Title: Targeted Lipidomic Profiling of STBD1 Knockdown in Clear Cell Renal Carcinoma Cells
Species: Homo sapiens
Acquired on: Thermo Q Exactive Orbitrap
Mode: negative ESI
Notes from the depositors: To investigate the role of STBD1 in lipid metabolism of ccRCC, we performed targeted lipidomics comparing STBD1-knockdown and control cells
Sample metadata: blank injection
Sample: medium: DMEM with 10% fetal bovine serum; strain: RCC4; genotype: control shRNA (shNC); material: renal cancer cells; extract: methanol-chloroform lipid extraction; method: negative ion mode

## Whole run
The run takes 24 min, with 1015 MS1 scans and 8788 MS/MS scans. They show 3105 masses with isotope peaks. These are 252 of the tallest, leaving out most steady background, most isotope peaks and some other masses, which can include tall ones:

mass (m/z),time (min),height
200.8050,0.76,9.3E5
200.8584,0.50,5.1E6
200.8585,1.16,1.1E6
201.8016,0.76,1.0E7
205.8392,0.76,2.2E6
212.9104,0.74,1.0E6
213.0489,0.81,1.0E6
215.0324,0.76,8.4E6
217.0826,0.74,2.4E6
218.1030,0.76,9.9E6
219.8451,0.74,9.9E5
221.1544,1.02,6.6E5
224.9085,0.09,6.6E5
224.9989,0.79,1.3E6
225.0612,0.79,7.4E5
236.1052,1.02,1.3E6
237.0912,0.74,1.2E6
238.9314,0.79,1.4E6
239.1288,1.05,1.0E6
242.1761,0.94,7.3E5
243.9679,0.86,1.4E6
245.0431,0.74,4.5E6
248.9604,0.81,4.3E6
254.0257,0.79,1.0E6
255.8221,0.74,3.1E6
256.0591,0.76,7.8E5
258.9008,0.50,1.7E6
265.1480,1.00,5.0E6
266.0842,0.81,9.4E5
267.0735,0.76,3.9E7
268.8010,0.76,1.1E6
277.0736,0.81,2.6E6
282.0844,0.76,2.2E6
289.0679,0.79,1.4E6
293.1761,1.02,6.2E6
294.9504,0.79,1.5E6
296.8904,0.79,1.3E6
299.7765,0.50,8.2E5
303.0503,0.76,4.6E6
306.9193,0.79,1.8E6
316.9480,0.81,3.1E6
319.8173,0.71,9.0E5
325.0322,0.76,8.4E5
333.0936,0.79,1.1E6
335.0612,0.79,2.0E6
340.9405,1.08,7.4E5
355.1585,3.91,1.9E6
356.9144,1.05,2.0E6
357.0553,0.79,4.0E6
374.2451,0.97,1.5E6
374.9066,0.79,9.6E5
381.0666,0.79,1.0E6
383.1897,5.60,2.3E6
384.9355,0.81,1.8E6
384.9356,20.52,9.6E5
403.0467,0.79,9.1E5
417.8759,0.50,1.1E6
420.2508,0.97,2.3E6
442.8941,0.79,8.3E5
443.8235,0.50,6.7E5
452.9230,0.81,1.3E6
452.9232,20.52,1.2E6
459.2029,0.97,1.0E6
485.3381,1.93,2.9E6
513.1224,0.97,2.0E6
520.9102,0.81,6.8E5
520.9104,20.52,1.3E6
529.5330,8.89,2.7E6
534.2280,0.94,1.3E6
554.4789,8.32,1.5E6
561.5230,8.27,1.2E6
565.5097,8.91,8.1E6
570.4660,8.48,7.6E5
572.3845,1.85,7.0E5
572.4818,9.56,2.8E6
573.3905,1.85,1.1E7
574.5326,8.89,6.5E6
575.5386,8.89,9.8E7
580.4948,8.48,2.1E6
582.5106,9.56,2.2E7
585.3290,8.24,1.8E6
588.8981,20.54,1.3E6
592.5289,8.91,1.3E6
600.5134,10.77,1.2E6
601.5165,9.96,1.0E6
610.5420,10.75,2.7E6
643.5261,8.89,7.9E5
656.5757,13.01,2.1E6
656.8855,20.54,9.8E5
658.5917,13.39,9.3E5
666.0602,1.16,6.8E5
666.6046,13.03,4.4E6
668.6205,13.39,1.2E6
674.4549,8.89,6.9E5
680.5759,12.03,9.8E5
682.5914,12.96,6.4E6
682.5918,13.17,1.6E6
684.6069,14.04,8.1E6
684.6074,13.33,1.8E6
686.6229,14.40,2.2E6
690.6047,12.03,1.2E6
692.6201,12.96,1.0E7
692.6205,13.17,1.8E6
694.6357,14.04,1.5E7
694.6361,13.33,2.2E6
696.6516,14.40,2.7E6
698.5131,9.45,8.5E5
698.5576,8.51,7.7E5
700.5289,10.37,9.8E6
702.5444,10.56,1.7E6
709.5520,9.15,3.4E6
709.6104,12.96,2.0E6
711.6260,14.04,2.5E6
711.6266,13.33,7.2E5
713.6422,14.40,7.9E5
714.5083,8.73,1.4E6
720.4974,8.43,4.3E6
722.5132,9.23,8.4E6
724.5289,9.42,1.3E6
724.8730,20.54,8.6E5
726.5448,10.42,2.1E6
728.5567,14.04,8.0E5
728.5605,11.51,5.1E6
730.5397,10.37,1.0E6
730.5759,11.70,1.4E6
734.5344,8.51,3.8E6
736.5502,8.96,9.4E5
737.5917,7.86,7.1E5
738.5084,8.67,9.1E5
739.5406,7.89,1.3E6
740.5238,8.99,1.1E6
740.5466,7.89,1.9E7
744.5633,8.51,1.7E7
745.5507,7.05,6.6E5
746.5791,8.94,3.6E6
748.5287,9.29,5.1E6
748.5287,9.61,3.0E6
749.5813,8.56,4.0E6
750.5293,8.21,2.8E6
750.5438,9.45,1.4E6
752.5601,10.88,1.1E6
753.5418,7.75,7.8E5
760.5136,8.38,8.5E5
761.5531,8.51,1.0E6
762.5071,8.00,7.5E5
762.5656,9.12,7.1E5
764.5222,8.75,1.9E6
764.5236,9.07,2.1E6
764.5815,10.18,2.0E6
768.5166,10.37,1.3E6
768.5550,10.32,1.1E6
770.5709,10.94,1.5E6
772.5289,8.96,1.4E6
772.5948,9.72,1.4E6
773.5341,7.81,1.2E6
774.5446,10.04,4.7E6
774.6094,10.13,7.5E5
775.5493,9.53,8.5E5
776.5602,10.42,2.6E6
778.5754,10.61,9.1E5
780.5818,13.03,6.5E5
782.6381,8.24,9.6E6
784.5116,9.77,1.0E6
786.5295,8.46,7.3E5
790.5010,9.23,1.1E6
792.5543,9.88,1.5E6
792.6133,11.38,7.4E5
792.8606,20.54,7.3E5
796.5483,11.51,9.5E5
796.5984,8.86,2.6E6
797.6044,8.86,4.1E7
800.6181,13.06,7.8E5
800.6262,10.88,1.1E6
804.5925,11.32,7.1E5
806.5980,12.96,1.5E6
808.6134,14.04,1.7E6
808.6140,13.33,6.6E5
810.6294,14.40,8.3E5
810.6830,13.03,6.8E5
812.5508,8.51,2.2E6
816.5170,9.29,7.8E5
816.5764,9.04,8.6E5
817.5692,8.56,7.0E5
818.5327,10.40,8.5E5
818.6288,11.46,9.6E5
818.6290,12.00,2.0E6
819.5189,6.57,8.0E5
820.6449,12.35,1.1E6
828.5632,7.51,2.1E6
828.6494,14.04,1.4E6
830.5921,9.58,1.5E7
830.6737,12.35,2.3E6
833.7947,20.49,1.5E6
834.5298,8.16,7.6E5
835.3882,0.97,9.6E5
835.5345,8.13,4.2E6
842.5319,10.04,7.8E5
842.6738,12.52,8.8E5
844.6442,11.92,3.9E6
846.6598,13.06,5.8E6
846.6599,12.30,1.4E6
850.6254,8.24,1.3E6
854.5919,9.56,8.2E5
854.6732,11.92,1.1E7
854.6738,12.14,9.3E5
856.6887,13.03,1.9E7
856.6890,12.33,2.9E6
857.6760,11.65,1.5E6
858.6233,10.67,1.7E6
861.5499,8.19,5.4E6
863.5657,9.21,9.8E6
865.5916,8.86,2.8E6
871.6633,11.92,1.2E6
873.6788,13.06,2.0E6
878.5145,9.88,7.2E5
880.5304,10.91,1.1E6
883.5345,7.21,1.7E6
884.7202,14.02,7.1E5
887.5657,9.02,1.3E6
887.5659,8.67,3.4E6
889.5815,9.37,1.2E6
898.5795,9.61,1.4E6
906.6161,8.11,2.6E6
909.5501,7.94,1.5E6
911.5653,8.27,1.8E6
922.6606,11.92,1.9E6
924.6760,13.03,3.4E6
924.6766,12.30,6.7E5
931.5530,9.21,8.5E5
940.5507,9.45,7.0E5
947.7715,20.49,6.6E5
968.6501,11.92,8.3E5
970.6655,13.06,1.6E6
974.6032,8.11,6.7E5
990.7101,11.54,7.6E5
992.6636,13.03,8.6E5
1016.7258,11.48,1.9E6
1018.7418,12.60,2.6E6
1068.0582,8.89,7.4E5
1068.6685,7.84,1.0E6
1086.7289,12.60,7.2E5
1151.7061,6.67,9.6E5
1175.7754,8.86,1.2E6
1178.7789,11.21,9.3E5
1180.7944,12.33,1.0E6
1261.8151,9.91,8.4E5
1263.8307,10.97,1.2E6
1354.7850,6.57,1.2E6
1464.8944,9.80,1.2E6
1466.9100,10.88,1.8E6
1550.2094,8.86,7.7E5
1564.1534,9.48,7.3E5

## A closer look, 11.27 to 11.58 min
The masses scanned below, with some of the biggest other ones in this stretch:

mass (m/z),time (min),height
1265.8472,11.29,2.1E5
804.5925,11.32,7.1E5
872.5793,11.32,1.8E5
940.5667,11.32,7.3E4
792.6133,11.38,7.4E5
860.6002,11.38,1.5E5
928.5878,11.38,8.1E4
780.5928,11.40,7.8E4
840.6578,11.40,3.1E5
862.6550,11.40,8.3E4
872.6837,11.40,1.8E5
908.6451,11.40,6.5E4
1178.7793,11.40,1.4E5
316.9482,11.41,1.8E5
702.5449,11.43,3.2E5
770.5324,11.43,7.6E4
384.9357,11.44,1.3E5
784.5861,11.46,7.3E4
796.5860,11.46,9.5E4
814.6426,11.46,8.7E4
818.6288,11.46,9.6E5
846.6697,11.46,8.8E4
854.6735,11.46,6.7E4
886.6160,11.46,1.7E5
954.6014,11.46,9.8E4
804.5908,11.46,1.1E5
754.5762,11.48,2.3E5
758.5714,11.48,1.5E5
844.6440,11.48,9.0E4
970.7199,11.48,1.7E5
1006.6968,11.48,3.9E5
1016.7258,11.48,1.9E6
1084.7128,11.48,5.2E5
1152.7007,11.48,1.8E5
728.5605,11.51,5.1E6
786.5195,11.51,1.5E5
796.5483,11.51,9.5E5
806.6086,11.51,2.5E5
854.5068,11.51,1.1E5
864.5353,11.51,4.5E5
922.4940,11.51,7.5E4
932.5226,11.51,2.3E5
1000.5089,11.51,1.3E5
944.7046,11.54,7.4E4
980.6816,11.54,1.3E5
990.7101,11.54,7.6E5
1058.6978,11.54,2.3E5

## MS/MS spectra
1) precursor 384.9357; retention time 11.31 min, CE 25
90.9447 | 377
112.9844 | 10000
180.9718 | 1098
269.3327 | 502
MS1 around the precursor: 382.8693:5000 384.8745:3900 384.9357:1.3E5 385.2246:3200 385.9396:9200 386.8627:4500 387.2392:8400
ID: Reads as inorganic or metal-containing ion. Estimated probability 0.65.

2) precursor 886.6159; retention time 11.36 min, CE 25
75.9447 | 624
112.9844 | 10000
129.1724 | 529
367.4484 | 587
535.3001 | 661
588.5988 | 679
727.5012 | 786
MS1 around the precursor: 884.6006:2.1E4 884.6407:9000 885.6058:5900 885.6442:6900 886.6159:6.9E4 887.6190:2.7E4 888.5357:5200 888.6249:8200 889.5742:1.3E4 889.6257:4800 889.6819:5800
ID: The ion is C46H90NNaO11P-. Another ion of the same compound would help confirm this.

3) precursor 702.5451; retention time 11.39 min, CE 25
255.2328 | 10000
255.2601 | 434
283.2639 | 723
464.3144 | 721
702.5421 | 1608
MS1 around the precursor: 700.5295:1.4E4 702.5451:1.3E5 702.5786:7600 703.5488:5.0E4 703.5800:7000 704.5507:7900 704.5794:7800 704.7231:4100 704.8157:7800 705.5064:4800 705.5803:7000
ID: The ion is C39H77NO7P-. Estimated probability 0.99. Likely class: Glycerophospholipids.
Peaks:
- 702.5421 precursor
- 464.3144 C23H47NO6P-
- 283.2639 C18H35O2-
- 255.2328 C16H31O2-

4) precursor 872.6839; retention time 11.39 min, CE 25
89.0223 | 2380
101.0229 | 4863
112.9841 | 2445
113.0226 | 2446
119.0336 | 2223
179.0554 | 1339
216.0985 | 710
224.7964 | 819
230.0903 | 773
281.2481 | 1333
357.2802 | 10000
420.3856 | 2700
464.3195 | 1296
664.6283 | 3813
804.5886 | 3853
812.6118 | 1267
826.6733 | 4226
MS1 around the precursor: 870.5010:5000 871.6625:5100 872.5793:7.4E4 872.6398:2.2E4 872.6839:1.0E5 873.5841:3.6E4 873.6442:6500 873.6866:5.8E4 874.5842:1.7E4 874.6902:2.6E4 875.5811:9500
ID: Probably HexCer 42:1;O3, C48H93NO9, as [M+HCOO]-.

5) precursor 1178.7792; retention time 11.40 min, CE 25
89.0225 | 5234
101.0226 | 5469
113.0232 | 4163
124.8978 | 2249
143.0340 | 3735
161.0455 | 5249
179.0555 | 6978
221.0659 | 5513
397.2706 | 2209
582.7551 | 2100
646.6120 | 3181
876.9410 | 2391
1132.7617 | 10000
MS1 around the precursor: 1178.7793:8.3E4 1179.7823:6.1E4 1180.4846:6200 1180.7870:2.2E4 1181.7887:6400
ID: Ion formula probably C61H112NO20-. Another ion of the same compound would help confirm this.

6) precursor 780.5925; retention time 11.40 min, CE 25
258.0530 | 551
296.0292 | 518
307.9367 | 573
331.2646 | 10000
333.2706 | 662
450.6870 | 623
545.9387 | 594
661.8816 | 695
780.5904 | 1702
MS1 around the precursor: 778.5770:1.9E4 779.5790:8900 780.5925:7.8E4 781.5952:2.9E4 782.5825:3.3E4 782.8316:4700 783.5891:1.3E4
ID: Ion C45H83NO7P-, likely [M-H]- of C45H84NO7P; structure open. This scan alone may not settle the call. Estimated probability 0.75.
Peaks:
- 780.5904 precursor
- 331.2646 C22H35O2-
- 258.0530 C10H13NO5P-

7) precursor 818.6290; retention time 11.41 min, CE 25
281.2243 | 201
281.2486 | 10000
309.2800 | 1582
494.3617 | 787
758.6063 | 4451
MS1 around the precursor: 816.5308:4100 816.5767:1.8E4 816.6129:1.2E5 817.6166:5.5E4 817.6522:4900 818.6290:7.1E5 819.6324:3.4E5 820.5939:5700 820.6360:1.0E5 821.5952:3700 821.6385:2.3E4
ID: A weak lead: PC O-36:1, C44H88NO7P, [M+HCOO]-. Estimated probability 0.61.
Peaks:
- 758.6063 C43H85NO7P- (loss of C2H4O2)
- 494.3617 C25H53NO6P-
- 309.2800 C20H37O2-
- 281.2486 C18H33O2-

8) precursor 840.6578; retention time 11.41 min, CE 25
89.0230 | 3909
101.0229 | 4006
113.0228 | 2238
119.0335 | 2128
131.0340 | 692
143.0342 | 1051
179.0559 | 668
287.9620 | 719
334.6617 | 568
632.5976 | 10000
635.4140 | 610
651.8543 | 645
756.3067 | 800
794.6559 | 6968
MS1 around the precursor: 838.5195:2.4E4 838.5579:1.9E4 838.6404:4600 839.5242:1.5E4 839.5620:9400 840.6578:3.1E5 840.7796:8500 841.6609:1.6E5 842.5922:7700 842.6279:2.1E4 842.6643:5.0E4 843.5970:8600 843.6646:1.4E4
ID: Ion C48H90NO10-, likely [M+HCOO]- of C47H89NO8; structure open.

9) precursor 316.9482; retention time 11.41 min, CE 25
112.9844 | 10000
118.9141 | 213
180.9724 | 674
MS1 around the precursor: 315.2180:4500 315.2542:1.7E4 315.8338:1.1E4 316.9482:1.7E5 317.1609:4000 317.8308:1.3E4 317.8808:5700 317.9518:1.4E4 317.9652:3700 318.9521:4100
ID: Reads as inorganic or metal-containing ion. Estimated probability 0.65.

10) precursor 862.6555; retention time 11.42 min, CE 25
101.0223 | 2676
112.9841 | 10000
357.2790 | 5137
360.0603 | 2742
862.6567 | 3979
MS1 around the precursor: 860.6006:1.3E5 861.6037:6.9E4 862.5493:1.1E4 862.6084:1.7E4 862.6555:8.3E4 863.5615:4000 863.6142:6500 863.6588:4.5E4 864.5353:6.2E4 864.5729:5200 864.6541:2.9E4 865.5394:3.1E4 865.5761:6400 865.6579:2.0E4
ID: Appears at about the same time as scan 4, and the two masses fit one molecule, C48H93NO9, as [M+HCOO]- there and [M+Cl]- here. Going by this scan only: Ion formula probably C47H93NO10P-. This scan alone may not settle the call. Some main peaks are unassigned, so the spectrum may be mixed.

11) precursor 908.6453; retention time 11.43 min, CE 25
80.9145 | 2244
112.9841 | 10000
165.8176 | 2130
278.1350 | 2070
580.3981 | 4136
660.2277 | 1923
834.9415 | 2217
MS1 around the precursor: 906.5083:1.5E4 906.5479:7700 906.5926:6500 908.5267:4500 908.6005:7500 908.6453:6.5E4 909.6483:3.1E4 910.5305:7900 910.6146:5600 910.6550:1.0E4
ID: Elutes with scan 8, and together they fit one molecule, C47H89NO8, as [M+HCOO]- there and [M+HCOO+HCOONa]- here. So this ion is probably C49H91NNaO12-.

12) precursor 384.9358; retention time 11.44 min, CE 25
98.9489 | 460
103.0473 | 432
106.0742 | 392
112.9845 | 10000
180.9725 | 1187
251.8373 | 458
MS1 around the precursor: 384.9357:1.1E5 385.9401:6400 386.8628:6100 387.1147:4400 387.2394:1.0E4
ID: Reads as inorganic or metal-containing ion. Estimated probability 0.65.

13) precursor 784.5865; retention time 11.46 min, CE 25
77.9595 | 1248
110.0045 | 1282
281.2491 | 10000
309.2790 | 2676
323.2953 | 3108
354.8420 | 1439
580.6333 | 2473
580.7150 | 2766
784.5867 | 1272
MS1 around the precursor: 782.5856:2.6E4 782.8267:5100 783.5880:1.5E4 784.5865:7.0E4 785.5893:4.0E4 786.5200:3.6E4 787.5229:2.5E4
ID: Ion C44H83NO8P-, likely [M-H]- of C44H84NO8P; structure open. Estimated probability 0.75. Likely class: Glycerophospholipids.
Peaks:
- 784.5867 precursor
- 323.2953 C21H39O2-
- 309.2790 C20H37O2-
- 281.2491 C18H33O2-
Structure candidates for C44H84NO8P [M-H]-, most likely first:
- 0.17 CCCCCCC=CCCCCCCCCCCCC(=O)OC(COC(=O)CCCCCCCC=CCCCCCCCC)COP(=O)(O)OCCNC
- 0.14 CCCCCCC=CCCCCCCCCCCCC(=O)OC(COC(=O)CCCCCCCCCC=CCCCCCC)COP(=O)(O)OCCNC
- 0.69 none of these

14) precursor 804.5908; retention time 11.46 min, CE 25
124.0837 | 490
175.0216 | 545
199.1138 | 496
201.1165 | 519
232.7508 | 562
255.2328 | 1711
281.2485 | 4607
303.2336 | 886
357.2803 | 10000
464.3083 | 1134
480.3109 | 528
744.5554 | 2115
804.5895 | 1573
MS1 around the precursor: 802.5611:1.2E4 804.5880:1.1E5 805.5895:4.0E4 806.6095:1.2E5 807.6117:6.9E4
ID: A weak lead: PE O-42:6, C47H84NO7P, [M-H]-. Estimated probability 0.51.
Peaks:
- 804.5895 precursor
- 357.2803 C24H37O2-
- 303.2336 C20H31O2-
- 281.2485 C18H33O2-
- 255.2328 C16H31O2-

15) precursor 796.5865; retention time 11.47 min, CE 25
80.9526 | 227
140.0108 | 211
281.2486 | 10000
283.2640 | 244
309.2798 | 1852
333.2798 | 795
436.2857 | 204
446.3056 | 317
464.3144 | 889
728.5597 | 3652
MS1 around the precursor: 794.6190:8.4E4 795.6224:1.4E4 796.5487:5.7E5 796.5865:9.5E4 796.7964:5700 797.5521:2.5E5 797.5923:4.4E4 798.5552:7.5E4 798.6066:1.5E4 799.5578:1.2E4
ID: Ion C45H83NO8P-, likely [M-H]- of C45H84NO8P; structure open. Estimated probability 0.97. Likely class: Glycerophospholipids.
Peaks:
- 728.5597 C41H79NO7P- (loss of C4H4O)
- 464.3144 C23H47NO6P-
- 333.2798 C22H37O2-
- 309.2798 C20H37O2-
- 281.2486 C18H33O2-

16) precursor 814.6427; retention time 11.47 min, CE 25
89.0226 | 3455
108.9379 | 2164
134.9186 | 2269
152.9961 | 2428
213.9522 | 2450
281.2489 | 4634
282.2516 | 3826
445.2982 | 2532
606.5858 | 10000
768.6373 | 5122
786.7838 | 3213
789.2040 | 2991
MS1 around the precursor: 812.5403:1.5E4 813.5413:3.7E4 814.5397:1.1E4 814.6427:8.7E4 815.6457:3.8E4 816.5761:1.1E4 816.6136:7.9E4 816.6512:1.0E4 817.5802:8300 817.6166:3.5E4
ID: The ion is C46H88NO10-. This scan alone may not settle the call.

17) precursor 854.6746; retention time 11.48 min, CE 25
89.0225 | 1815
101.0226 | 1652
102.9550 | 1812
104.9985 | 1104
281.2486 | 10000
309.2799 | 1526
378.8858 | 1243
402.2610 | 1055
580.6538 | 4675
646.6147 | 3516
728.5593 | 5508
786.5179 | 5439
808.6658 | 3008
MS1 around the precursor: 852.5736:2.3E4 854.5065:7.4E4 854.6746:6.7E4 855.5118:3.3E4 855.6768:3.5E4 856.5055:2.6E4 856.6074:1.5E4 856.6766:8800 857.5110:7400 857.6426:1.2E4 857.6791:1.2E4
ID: The ion is C49H92NO10-. The spectrum may be mixed.

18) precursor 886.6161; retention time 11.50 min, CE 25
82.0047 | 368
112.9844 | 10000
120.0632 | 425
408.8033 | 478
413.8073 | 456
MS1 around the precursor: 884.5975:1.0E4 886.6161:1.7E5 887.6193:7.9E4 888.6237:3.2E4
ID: Appears at about the same time as scan 7, and the two masses fit one molecule, C44H88NO7P, as [M+HCOO]- there and [M+HCOO+HCOONa]- here. So this ion is probably C46H90NNaO11P-.

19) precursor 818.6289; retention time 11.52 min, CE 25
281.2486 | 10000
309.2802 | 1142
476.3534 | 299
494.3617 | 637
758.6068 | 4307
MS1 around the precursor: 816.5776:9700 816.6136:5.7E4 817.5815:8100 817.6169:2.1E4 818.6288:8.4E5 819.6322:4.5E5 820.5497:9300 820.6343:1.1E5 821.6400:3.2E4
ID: A weak lead: PC O-36:1, C44H88NO7P, [M+HCOO]-. Estimated probability 0.61.
Peaks:
- 758.6068 C43H85NO7P- (loss of C2H4O2)
- 494.3617 C25H53NO6P-
- 309.2802 C20H37O2-
- 281.2486 C18H33O2-

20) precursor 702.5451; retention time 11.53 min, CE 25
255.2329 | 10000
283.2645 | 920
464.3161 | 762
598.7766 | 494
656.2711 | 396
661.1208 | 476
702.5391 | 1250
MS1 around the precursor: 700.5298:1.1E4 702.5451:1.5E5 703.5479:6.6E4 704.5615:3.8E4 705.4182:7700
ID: Ion C39H77NO7P-, likely [M-H]- of C39H78NO7P; structure open. Estimated probability 0.97. Likely class: Glycerophospholipids.
Peaks:
- 702.5391 precursor
- 283.2645 C18H35O2-
- 255.2329 C16H31O2-

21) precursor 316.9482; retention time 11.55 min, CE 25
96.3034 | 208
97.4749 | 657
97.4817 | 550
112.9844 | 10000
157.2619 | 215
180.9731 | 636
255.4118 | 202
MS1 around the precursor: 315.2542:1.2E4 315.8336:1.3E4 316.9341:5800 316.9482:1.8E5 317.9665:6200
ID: Reads as inorganic or metal-containing ion. This scan alone may not settle the call. Estimated probability 0.78.

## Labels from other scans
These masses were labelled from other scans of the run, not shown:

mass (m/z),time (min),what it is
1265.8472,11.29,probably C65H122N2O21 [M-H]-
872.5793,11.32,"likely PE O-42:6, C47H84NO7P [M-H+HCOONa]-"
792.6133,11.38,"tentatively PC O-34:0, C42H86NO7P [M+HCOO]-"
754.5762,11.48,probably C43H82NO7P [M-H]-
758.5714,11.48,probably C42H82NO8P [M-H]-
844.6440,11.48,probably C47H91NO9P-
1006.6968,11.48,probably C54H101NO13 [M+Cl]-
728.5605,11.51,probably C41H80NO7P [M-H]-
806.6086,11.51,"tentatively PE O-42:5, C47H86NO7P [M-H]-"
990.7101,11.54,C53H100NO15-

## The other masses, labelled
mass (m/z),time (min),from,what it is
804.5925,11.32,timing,probably [M-H]- of the molecule that gives 872.5793 (likely PE O-42:6)
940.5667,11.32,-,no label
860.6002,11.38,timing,probably [M+HCOO+HCOONa]- of the molecule that gives 792.6133 (tentatively PC O-34:0)
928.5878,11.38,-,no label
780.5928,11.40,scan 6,probably C45H84NO7P [M-H]-
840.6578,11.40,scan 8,probably C47H89NO8 [M+HCOO]-
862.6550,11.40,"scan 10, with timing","tentatively C47H93NO10P- (the spectrum may be mixed), though it may just be [M+Cl]- of the molecule that gives 872.6837 (likely HexCer 42:1;O3)"
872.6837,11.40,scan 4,"likely HexCer 42:1;O3, C48H93NO9 [M+HCOO]-"
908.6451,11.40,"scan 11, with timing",probably [M+HCOO+HCOONa]- of the molecule that gives 840.6578 (C47H89NO8)
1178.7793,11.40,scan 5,tentatively C61H112NO20-
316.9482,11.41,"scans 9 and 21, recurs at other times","probably an inorganic or metal-containing ion (perhaps background, or a peak's tail)"
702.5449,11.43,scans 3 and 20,probably C39H78NO7P [M-H]-
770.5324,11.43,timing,probably [M-H+HCOONa]- of the molecule that gives 702.5449 (C39H78NO7P)
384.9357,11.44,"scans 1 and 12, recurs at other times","probably an inorganic or metal-containing ion (perhaps background, or a peak's tail)"
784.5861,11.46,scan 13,probably C44H84NO8P [M-H]-
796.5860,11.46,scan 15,probably C45H84NO8P [M-H]-
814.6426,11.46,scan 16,probably C46H88NO10-
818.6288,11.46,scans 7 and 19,"tentatively PC O-36:1, C44H88NO7P [M+HCOO]-"
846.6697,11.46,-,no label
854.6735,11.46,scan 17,probably C49H92NO10- (the spectrum may be mixed)
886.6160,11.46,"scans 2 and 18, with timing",probably [M+HCOO+HCOONa]- of the molecule that gives 818.6288 (tentatively PC O-36:1)
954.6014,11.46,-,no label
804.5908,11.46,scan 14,"tentatively PE O-42:6, C47H84NO7P [M-H]-"
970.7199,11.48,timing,probably [M-H]- of the molecule that gives 1006.6968 (C54H101NO13)
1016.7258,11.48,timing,probably [M+HCOO]- of the molecule that gives 1006.6968 (C54H101NO13)
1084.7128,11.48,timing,probably [M+CF3COO]- of the molecule that gives 1006.6968 (C54H101NO13)
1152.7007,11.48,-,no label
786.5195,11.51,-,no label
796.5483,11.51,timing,probably [M-H+HCOONa]- of the molecule that gives 728.5605 (C41H80NO7P)
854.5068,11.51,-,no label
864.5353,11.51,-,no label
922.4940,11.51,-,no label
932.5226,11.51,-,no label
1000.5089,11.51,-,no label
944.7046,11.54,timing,probably [M-H]- of the molecule that gives 990.7101 (C52H99NO13)
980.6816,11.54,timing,probably [M+Cl]- of the molecule that gives 990.7101 (C52H99NO13)
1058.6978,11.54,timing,probably [M+HCOO+HCOONa]- of the molecule that gives 990.7101 (C52H99NO13)

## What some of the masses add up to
- At 11.32 min, 2 masses probably come from one molecule, likely PE O-42:6 (C47H84NO7P): 872.5793 [M-H+HCOONa]- and 804.5925 [M-H]-.
- At 11.38 min, 2 masses probably come from one molecule, tentatively PC O-34:0 (C42H86NO7P): 792.6133 [M+HCOO]- and 860.6002 [M+HCOO+HCOONa]-.
- At 11.40 min, 2 masses probably come from one molecule, C47H89NO8: 840.6578 [M+HCOO]- and 908.6451 [M+HCOO+HCOONa]-.
- At 11.43 min, 2 masses probably come from one molecule, C39H78NO7P: 702.5449 [M-H]- and 770.5324 [M-H+HCOONa]-.
- At 11.46 min, 2 masses probably come from one molecule, tentatively PC O-36:1 (C44H88NO7P): 818.6288 [M+HCOO]- and 886.6160 [M+HCOO+HCOONa]-.
- At 11.48 min, 4 masses probably come from one molecule, C54H101NO13: 1006.6968 [M+Cl]-, 970.7199 [M-H]-, 1016.7258 [M+HCOO]- and 1084.7128 [M+CF3COO]-.
- At 11.51 min, 2 masses probably come from one molecule, C41H80NO7P: 728.5605 [M-H]- and 796.5483 [M-H+HCOONa]-.
- At 11.54 min, 4 masses probably come from one molecule, C52H99NO13: 990.7101 [M+HCOO]-, 944.7046 [M-H]-, 980.6816 [M+Cl]- and 1058.6978 [M+HCOO+HCOONa]-.